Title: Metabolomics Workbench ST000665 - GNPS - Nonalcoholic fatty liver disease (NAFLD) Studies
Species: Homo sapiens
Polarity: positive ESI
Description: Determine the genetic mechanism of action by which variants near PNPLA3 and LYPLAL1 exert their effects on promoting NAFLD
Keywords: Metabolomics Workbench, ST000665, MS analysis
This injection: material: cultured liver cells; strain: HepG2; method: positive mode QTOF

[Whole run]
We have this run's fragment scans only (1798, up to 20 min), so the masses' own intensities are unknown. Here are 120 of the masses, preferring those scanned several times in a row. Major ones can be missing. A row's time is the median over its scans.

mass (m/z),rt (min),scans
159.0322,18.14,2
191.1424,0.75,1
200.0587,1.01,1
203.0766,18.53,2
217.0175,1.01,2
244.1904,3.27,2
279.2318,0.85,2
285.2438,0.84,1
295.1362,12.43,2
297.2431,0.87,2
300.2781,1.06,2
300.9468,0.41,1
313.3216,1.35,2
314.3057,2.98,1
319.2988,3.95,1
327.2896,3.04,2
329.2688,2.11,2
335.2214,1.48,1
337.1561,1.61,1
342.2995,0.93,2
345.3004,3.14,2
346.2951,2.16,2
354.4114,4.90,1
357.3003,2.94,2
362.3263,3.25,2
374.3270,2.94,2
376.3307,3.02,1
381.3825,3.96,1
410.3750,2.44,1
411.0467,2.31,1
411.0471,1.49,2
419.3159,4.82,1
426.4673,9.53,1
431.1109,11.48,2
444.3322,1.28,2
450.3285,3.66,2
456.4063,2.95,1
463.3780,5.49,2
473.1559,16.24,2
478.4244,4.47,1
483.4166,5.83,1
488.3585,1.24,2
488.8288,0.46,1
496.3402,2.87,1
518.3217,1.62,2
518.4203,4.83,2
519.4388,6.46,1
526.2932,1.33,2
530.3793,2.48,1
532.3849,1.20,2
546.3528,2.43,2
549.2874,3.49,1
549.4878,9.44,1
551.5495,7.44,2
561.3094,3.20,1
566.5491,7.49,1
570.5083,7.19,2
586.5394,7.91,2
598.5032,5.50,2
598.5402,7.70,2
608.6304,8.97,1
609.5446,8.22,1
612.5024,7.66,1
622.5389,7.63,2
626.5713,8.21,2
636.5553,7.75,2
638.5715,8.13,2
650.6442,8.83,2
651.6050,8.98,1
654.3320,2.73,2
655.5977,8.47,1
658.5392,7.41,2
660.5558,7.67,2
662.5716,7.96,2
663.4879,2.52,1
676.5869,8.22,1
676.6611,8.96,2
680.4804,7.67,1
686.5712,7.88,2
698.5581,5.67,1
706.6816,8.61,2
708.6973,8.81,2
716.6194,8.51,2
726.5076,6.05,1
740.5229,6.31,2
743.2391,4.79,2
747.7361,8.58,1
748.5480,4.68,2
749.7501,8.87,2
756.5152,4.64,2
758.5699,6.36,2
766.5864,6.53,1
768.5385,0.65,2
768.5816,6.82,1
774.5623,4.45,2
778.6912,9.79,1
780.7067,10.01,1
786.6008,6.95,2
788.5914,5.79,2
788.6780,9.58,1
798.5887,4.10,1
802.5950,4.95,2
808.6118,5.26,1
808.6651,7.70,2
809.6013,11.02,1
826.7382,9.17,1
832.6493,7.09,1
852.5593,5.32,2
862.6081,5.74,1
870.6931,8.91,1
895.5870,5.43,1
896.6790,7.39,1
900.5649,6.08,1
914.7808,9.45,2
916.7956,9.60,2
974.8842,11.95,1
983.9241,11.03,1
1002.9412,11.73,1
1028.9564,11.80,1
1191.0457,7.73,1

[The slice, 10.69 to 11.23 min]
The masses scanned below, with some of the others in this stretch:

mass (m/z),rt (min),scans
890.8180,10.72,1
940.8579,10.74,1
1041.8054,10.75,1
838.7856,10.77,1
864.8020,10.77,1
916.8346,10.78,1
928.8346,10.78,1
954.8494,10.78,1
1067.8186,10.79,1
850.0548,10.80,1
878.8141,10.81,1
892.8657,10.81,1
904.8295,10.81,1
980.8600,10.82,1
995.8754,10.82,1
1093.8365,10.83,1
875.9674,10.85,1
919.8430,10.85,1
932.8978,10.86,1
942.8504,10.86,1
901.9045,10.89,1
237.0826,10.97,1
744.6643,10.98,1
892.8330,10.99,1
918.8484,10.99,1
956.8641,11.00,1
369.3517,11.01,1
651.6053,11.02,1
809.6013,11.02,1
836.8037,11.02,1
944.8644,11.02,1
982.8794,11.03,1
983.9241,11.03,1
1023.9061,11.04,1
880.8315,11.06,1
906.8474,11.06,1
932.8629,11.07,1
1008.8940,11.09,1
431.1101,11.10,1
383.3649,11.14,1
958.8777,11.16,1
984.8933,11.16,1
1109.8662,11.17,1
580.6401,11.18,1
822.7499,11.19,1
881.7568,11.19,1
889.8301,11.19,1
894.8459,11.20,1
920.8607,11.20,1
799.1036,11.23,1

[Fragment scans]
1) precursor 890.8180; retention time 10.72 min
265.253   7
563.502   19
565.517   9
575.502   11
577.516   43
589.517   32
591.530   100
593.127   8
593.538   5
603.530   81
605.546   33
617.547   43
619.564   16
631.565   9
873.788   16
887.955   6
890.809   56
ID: [M+NH4]+ of TG 53:2, C56H104O6 (rule-based lipid annotation).
Peaks:
m/z 265.253 C18H33O+
m/z 563.502 C36H67O4+
m/z 565.517 C36H69O4+
m/z 575.502 C37H67O4+
m/z 577.516 C37H69O4+
m/z 589.517 C38H69O4+
m/z 617.547 C40H73O4+
m/z 619.564 C40H75O4+
m/z 631.565 C41H75O4+
m/z 873.788 C56H105O6+
m/z 890.809 C56H108NO6+ (precursor)

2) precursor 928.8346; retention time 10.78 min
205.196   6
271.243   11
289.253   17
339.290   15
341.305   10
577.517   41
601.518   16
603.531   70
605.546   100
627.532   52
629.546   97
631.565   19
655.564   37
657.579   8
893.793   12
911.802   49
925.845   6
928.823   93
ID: triacylglycerol; TG 56:4; C59H106O6; [M+NH4]+.
Peaks:
m/z 205.196 C15H25+
m/z 271.243 C20H31+
m/z 289.253 C20H33O+
m/z 339.290 C21H39O3+
m/z 341.305 C21H41O3+
m/z 577.517 C37H69O4+
m/z 601.518 C39H69O4+
m/z 603.531 C39H71O4+
m/z 627.532 C41H71O4+
m/z 631.565 C41H75O4+
m/z 655.564 C43H75O4+
m/z 657.579 C43H77O4+
m/z 893.793 C59H105O5+
m/z 911.802 C59H107O6+
m/z 928.823 C59H110NO6+ (precursor)

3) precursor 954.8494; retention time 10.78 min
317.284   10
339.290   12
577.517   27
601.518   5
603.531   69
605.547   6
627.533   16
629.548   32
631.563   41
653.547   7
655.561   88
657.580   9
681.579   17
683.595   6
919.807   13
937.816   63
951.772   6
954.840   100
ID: Formula only (level 4): ion C61H112NO6+; adduct uncertain.
Peaks:
m/z 317.284 C22H37O+
m/z 339.290 C21H39O3+
m/z 577.517 C37H69O4+
m/z 601.518 C39H69O4+
m/z 605.547 C39H73O4+
m/z 627.533 C41H71O4+
m/z 629.548 C41H73O4+
m/z 631.563 C41H75O4+
m/z 657.580 C43H77O4+
m/z 681.579 C45H77O4+
m/z 683.595 C45H79O4+
m/z 919.807 C61H107O5+
m/z 954.840 C61H112NO6+ (precursor)

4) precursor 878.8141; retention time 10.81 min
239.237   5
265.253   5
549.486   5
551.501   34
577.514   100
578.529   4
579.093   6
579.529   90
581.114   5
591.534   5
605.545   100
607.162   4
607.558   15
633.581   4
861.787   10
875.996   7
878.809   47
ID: Lipid: TG 52:1 (C55H104O6, [M+NH4]+). Sum composition; the individual chains are not resolved.
Peaks:
m/z 239.237 C16H31O+
m/z 265.253 C18H33O+
m/z 549.486 C35H65O4+
m/z 551.501 C35H67O4+
m/z 591.534 C38H71O4+
m/z 633.581 C41H77O4+
m/z 861.787 C55H105O6+
m/z 878.809 C55H108NO6+ (precursor)

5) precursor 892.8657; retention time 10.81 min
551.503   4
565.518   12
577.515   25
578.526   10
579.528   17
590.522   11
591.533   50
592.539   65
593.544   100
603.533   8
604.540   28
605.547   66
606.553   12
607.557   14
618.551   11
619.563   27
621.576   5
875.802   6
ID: Tentative composition C57H114NO5+.

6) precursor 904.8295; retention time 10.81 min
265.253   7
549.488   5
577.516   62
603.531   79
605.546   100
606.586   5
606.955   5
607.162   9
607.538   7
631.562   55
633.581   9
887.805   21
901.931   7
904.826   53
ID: triacylglycerol; TG 54:2; C57H106O6; [M+NH4]+. Sum composition; the individual chains are not resolved.
Peaks:
m/z 265.253 C18H33O+
m/z 549.488 C35H65O4+
m/z 606.586 C39H76NO3+
m/z 633.581 C41H77O4+
m/z 887.805 C57H107O6+
m/z 904.826 C57H110NO6+ (precursor)

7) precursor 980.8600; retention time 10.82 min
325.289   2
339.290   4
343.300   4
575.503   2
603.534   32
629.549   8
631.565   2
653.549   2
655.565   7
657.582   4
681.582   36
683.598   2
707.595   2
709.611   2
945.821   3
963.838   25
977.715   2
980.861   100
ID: triacylglycerol; TG 60:6; C63H110O6; [M+NH4]+.
Peaks:
m/z 325.289 C24H37+
m/z 339.290 C21H39O3+
m/z 343.300 C24H39O+
m/z 575.503 C37H67O4+
m/z 603.534 C39H71O4+
m/z 629.549 C41H73O4+
m/z 631.565 C41H75O4+
m/z 653.549 C43H73O4+
m/z 655.565 C43H75O4+
m/z 657.582 C43H77O4+
m/z 681.582 C45H77O4+
m/z 683.598 C45H79O4+
m/z 707.595 C47H79O4+
m/z 709.611 C47H81O4+
m/z 963.838 C63H111O6+
m/z 980.861 C63H114NO6+ (precursor)

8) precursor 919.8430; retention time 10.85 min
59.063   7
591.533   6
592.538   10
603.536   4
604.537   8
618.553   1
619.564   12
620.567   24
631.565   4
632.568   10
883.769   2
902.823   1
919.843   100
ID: Formula: undetermined. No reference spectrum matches. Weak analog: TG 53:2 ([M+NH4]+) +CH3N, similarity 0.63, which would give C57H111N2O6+.

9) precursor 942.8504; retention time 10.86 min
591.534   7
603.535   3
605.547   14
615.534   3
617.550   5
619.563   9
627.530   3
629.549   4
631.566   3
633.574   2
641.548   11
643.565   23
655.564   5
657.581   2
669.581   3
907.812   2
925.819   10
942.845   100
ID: [M+NH4]+ of TG 57:4, C60H108O6 (rule-based lipid annotation). Only the total of carbons and double bonds is known.
Peaks:
m/z 591.534 C38H71O4+
m/z 603.535 C39H71O4+
m/z 605.547 C39H73O4+
m/z 615.534 C40H71O4+
m/z 617.550 C40H73O4+
m/z 629.549 C41H73O4+
m/z 631.566 C41H75O4+
m/z 641.548 C42H73O4+
m/z 643.565 C42H75O4+
m/z 655.564 C43H75O4+
m/z 657.581 C43H77O4+
m/z 669.581 C44H77O4+
m/z 907.812 C60H107O5+
m/z 925.819 C60H109O6+
m/z 942.845 C60H112NO6+ (precursor)

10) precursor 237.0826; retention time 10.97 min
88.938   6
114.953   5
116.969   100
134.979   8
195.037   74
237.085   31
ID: Reads as inorganic or metal-containing ion. Estimated probability 0.93.

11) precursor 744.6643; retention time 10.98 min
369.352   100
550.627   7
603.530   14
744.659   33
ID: CE 24:5, C51H82O2, [M+NH4]+; cholesteryl ester by its class-specific fragments. The chain is known only by its carbons and double bonds.
Peaks:
m/z 369.352 C27H45+
m/z 744.659 C51H86NO2+ (precursor)

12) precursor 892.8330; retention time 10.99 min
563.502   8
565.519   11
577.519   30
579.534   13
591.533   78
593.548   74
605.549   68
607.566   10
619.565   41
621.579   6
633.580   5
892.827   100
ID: Lipid: TG 53:1 (C56H106O6, [M+NH4]+). Sum composition; the individual chains are not resolved.
Peaks:
m/z 563.502 C36H67O4+
m/z 565.519 C36H69O4+
m/z 577.519 C37H69O4+
m/z 579.534 C37H71O4+
m/z 591.533 C38H71O4+
m/z 593.548 C38H73O4+
m/z 605.549 C39H73O4+
m/z 607.566 C39H75O4+
m/z 619.565 C40H75O4+
m/z 621.579 C40H77O4+
m/z 633.580 C41H77O4+
m/z 892.827 C56H110NO6+ (precursor)

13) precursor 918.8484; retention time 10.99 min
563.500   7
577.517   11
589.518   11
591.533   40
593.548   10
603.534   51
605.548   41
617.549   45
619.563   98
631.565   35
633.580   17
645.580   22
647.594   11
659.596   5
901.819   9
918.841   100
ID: Lipid: TG 55:2 (C58H108O6, [M+NH4]+). Only the total of carbons and double bonds is known.
Peaks:
m/z 577.517 C37H69O4+
m/z 589.518 C38H69O4+
m/z 591.533 C38H71O4+
m/z 593.548 C38H73O4+
m/z 603.534 C39H71O4+
m/z 605.548 C39H73O4+
m/z 617.549 C40H73O4+
m/z 631.565 C41H75O4+
m/z 633.580 C41H77O4+
m/z 645.580 C42H77O4+
m/z 647.594 C42H79O4+
m/z 659.596 C43H79O4+
m/z 901.819 C58H109O6+
m/z 918.841 C58H112NO6+ (precursor)

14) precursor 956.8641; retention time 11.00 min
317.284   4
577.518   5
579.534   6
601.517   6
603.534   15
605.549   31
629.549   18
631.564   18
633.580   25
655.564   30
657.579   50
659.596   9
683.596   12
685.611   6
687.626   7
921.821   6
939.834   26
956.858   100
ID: triacylglycerol; TG 58:4; C61H110O6; [M+NH4]+.
Peaks:
m/z 317.284 C22H37O+
m/z 577.518 C37H69O4+
m/z 579.534 C37H71O4+
m/z 601.517 C39H69O4+
m/z 603.534 C39H71O4+
m/z 605.549 C39H73O4+
m/z 629.549 C41H73O4+
m/z 631.564 C41H75O4+
m/z 633.580 C41H77O4+
m/z 655.564 C43H75O4+
m/z 657.579 C43H77O4+
m/z 659.596 C43H79O4+
m/z 683.596 C45H79O4+
m/z 685.611 C45H81O4+
m/z 687.626 C45H83O4+
m/z 939.834 C61H111O6+
m/z 956.858 C61H114NO6+ (precursor)

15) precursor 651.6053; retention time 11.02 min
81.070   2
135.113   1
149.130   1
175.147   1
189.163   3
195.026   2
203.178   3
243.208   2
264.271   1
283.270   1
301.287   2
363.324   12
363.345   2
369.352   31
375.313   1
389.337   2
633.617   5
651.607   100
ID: [M+H]+ of CE 18:1, C45H78O2. Estimated probability 1.00.
Peaks:
m/z 81.070 C6H9+
m/z 203.178 C15H23+
m/z 363.324 C24H43O2+
m/z 369.352 C27H45+
m/z 651.607 C45H79O2+ (precursor)

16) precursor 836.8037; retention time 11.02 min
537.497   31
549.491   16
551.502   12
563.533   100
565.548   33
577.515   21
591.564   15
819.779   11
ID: Composition C53H106NO5+; not identified further.

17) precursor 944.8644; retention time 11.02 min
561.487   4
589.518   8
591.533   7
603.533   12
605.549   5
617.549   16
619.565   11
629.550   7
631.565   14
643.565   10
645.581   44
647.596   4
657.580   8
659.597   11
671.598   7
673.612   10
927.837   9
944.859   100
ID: Lipid: TG 57:3 (C60H110O6, [M+NH4]+). Only the total of carbons and double bonds is known.
Peaks:
m/z 561.487 C36H65O4+
m/z 589.518 C38H69O4+
m/z 591.533 C38H71O4+
m/z 603.533 C39H71O4+
m/z 605.549 C39H73O4+
m/z 617.549 C40H73O4+
m/z 619.565 C40H75O4+
m/z 629.550 C41H73O4+
m/z 631.565 C41H75O4+
m/z 643.565 C42H75O4+
m/z 645.581 C42H77O4+
m/z 647.596 C42H79O4+
m/z 657.580 C43H77O4+
m/z 659.597 C43H79O4+
m/z 671.598 C44H79O4+
m/z 673.612 C44H81O4+
m/z 927.837 C60H111O6+
m/z 944.859 C60H114NO6+ (precursor)

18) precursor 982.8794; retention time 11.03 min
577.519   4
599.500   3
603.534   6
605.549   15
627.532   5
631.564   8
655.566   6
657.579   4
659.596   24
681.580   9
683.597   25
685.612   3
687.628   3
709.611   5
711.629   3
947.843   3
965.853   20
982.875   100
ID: Level 3: TG 60:5 | C63H112O6 | [M+NH4]+. Sum composition; the individual chains are not resolved.
Peaks:
m/z 577.519 C37H69O4+
m/z 599.500 C39H67O4+
m/z 603.534 C39H71O4+
m/z 605.549 C39H73O4+
m/z 627.532 C41H71O4+
m/z 631.564 C41H75O4+
m/z 655.566 C43H75O4+
m/z 657.579 C43H77O4+
m/z 659.596 C43H79O4+
m/z 681.580 C45H77O4+
m/z 683.597 C45H79O4+
m/z 685.612 C45H81O4+
m/z 687.628 C45H83O4+
m/z 709.611 C47H81O4+
m/z 711.629 C47H83O4+
m/z 947.843 C63H111O5+
m/z 965.853 C63H113O6+
m/z 982.875 C63H116NO6+ (precursor)

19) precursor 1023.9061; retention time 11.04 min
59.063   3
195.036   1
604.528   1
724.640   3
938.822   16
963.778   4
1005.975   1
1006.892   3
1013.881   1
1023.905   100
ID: Composition C65H119N2O6+; not identified further. This ion alone may not settle the call. Estimated probability 0.95.
Peaks:
m/z 604.528 C38H70NO4+
m/z 724.640 C48H84O4+•
m/z 938.822 C60H108NO6+
m/z 1023.905 C65H119N2O6+ (precursor)

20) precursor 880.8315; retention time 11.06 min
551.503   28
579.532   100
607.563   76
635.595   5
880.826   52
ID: triacylglycerol; TG 52:0; C55H106O6; [M+NH4]+.
Peaks:
m/z 551.503 C35H67O4+
m/z 579.532 C37H71O4+
m/z 607.563 C39H75O4+
m/z 635.595 C41H79O4+
m/z 880.826 C55H110NO6+ (precursor)

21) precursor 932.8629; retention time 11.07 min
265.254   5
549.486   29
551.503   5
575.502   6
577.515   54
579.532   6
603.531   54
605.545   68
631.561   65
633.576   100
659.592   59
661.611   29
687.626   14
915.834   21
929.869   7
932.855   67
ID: triacylglycerol; TG 56:2; C59H110O6; [M+NH4]+.
Peaks:
m/z 265.254 C18H33O+
m/z 549.486 C35H65O4+
m/z 551.503 C35H67O4+
m/z 575.502 C37H67O4+
m/z 579.532 C37H71O4+
m/z 661.611 C43H81O4+
m/z 687.626 C45H83O4+
m/z 915.834 C59H111O6+
m/z 932.855 C59H114NO6+ (precursor)

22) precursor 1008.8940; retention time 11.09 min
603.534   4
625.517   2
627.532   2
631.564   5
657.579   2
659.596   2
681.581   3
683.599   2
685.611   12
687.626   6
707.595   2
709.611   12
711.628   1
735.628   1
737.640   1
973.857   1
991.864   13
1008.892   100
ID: Level 3: TG 62:6 | C65H114O6 | [M+NH4]+.
Peaks:
m/z 603.534 C39H71O4+
m/z 625.517 C41H69O4+
m/z 627.532 C41H71O4+
m/z 631.564 C41H75O4+
m/z 657.579 C43H77O4+
m/z 659.596 C43H79O4+
m/z 681.581 C45H77O4+
m/z 683.599 C45H79O4+
m/z 685.611 C45H81O4+
m/z 687.626 C45H83O4+
m/z 707.595 C47H79O4+
m/z 709.611 C47H81O4+
m/z 711.628 C47H83O4+
m/z 735.628 C49H83O4+
m/z 973.857 C65H113O5+
m/z 991.864 C65H115O6+
m/z 1008.892 C65H118NO6+ (precursor)

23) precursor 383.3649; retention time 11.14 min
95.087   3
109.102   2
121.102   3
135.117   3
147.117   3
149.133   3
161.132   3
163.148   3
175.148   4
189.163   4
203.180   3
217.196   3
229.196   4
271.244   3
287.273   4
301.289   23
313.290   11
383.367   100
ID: Composition C28H47+; not identified further. Estimated probability 0.95. Likely class: Steroids and steroid derivatives.
Peaks:
m/z 135.117 C10H15+
m/z 147.117 C11H15+
m/z 149.133 C11H17+
m/z 161.132 C12H17+
m/z 163.148 C12H19+
m/z 175.148 C13H19+
m/z 189.163 C14H21+
m/z 203.180 C15H23+
m/z 217.196 C16H25+
m/z 229.196 C17H25+
m/z 271.244 C20H31+
m/z 287.273 C21H35+
m/z 301.289 C22H37+
m/z 313.290 C23H37+
m/z 383.367 C28H47+ (precursor)

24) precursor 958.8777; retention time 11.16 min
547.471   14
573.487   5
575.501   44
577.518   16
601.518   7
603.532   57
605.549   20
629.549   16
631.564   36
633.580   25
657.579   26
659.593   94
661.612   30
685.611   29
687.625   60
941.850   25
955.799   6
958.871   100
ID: triacylglycerol; TG 58:3; C61H112O6; [M+NH4]+. Sum composition; the individual chains are not resolved.
Peaks:
m/z 547.471 C35H63O4+
m/z 573.487 C37H65O4+
m/z 575.501 C37H67O4+
m/z 577.518 C37H69O4+
m/z 601.518 C39H69O4+
m/z 603.532 C39H71O4+
m/z 605.549 C39H73O4+
m/z 629.549 C41H73O4+
m/z 631.564 C41H75O4+
m/z 633.580 C41H77O4+
m/z 657.579 C43H77O4+
m/z 661.612 C43H81O4+
m/z 685.611 C45H81O4+
m/z 941.850 C61H113O6+
m/z 958.871 C61H116NO6+ (precursor)

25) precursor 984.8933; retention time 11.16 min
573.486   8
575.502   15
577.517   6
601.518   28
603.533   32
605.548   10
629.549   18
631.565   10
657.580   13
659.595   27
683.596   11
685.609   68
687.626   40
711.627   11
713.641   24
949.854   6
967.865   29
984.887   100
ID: [M+NH4]+ of TG 60:4, C63H114O6 (rule-based lipid annotation). Sum composition; the individual chains are not resolved.
Peaks:
m/z 573.486 C37H65O4+
m/z 575.502 C37H67O4+
m/z 577.517 C37H69O4+
m/z 601.518 C39H69O4+
m/z 603.533 C39H71O4+
m/z 605.548 C39H73O4+
m/z 629.549 C41H73O4+
m/z 631.565 C41H75O4+
m/z 657.580 C43H77O4+
m/z 659.595 C43H79O4+
m/z 683.596 C45H79O4+
m/z 687.626 C45H83O4+
m/z 711.627 C47H83O4+
m/z 713.641 C47H85O4+
m/z 949.854 C63H113O5+
m/z 967.865 C63H115O6+
m/z 984.887 C63H118NO6+ (precursor)

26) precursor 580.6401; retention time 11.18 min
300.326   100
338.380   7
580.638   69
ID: Tentative composition C39H82NO+. Estimated probability 0.84. Likely class: Organonitrogen compounds.
Peaks:
m/z 300.326 C19H42NO+
m/z 338.380 C23H48N+
m/z 580.638 C39H82NO+ (precursor)

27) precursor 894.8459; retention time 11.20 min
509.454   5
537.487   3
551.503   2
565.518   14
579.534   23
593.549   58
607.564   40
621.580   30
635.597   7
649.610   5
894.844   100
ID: [M+NH4]+ of TG 53:0, C56H108O6 (rule-based lipid annotation).
Peaks:
m/z 509.454 C32H61O4+
m/z 537.487 C34H65O4+
m/z 551.503 C35H67O4+
m/z 565.518 C36H69O4+
m/z 579.534 C37H71O4+
m/z 593.549 C38H73O4+
m/z 607.564 C39H75O4+
m/z 621.580 C40H77O4+
m/z 635.597 C41H79O4+
m/z 649.610 C42H81O4+
m/z 894.844 C56H112NO6+ (precursor)

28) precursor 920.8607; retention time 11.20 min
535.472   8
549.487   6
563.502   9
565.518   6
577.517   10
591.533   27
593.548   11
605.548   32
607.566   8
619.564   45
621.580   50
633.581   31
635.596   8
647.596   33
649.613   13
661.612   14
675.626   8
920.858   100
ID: triacylglycerol; TG 55:1; C58H110O6; [M+NH4]+. Sum composition; the individual chains are not resolved.
Peaks:
m/z 535.472 C34H63O4+
m/z 549.487 C35H65O4+
m/z 563.502 C36H67O4+
m/z 565.518 C36H69O4+
m/z 577.517 C37H69O4+
m/z 591.533 C38H71O4+
m/z 593.548 C38H73O4+
m/z 605.548 C39H73O4+
m/z 607.566 C39H75O4+
m/z 619.564 C40H75O4+
m/z 621.580 C40H77O4+
m/z 633.581 C41H77O4+
m/z 635.596 C41H79O4+
m/z 647.596 C42H79O4+
m/z 649.613 C42H81O4+
m/z 661.612 C43H81O4+
m/z 675.626 C44H83O4+
m/z 920.858 C58H114NO6+ (precursor)

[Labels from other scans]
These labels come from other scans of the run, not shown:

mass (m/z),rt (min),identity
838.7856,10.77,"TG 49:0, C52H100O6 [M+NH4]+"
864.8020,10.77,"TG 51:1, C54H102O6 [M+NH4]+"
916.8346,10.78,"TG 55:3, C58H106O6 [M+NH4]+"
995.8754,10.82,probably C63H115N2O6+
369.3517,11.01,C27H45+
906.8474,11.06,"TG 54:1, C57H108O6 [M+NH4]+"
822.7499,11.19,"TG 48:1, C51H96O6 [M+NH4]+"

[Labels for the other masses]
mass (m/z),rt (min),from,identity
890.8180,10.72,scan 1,"TG 53:2, C56H104O6 [M+NH4]+"
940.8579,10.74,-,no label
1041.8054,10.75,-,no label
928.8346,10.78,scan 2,"TG 56:4, C59H106O6 [M+NH4]+"
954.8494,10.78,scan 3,C61H112NO6+
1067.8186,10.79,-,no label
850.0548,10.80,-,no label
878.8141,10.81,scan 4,"TG 52:1, C55H104O6 [M+NH4]+"
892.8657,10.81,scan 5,tentatively C57H114NO5+
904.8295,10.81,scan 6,"TG 54:2, C57H106O6 [M+NH4]+"
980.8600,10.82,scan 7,"TG 60:6, C63H110O6 [M+NH4]+"
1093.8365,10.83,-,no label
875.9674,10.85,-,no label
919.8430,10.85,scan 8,no label
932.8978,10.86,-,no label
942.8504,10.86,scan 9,"TG 57:4, C60H108O6 [M+NH4]+"
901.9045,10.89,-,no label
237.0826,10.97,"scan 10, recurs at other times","probably an inorganic or metal-containing ion (perhaps background, or a peak's tail)"
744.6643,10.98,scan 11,"CE 24:5, C51H82O2 [M+NH4]+"
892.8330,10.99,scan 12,"TG 53:1, C56H106O6 [M+NH4]+"
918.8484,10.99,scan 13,"TG 55:2, C58H108O6 [M+NH4]+"
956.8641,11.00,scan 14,"TG 58:4, C61H110O6 [M+NH4]+"
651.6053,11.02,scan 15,"CE 18:1, C45H78O2 [M+H]+"
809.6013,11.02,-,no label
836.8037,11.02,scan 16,probably C53H106NO5+
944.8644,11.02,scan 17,"TG 57:3, C60H110O6 [M+NH4]+"
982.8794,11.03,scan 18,"TG 60:5, C63H112O6 [M+NH4]+"
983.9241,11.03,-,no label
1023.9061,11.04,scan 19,probably C65H119N2O6+
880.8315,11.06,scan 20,"TG 52:0, C55H106O6 [M+NH4]+"
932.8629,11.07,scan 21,"TG 56:2, C59H110O6 [M+NH4]+"
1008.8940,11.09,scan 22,"TG 62:6, C65H114O6 [M+NH4]+"
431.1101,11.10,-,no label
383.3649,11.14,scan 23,C28H47+
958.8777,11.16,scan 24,"TG 58:3, C61H112O6 [M+NH4]+"
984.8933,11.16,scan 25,"TG 60:4, C63H114O6 [M+NH4]+"
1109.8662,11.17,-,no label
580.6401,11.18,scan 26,tentatively C39H82NO+
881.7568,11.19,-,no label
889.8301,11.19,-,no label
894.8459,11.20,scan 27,"TG 53:0, C56H108O6 [M+NH4]+"
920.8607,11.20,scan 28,"TG 55:1, C58H110O6 [M+NH4]+"
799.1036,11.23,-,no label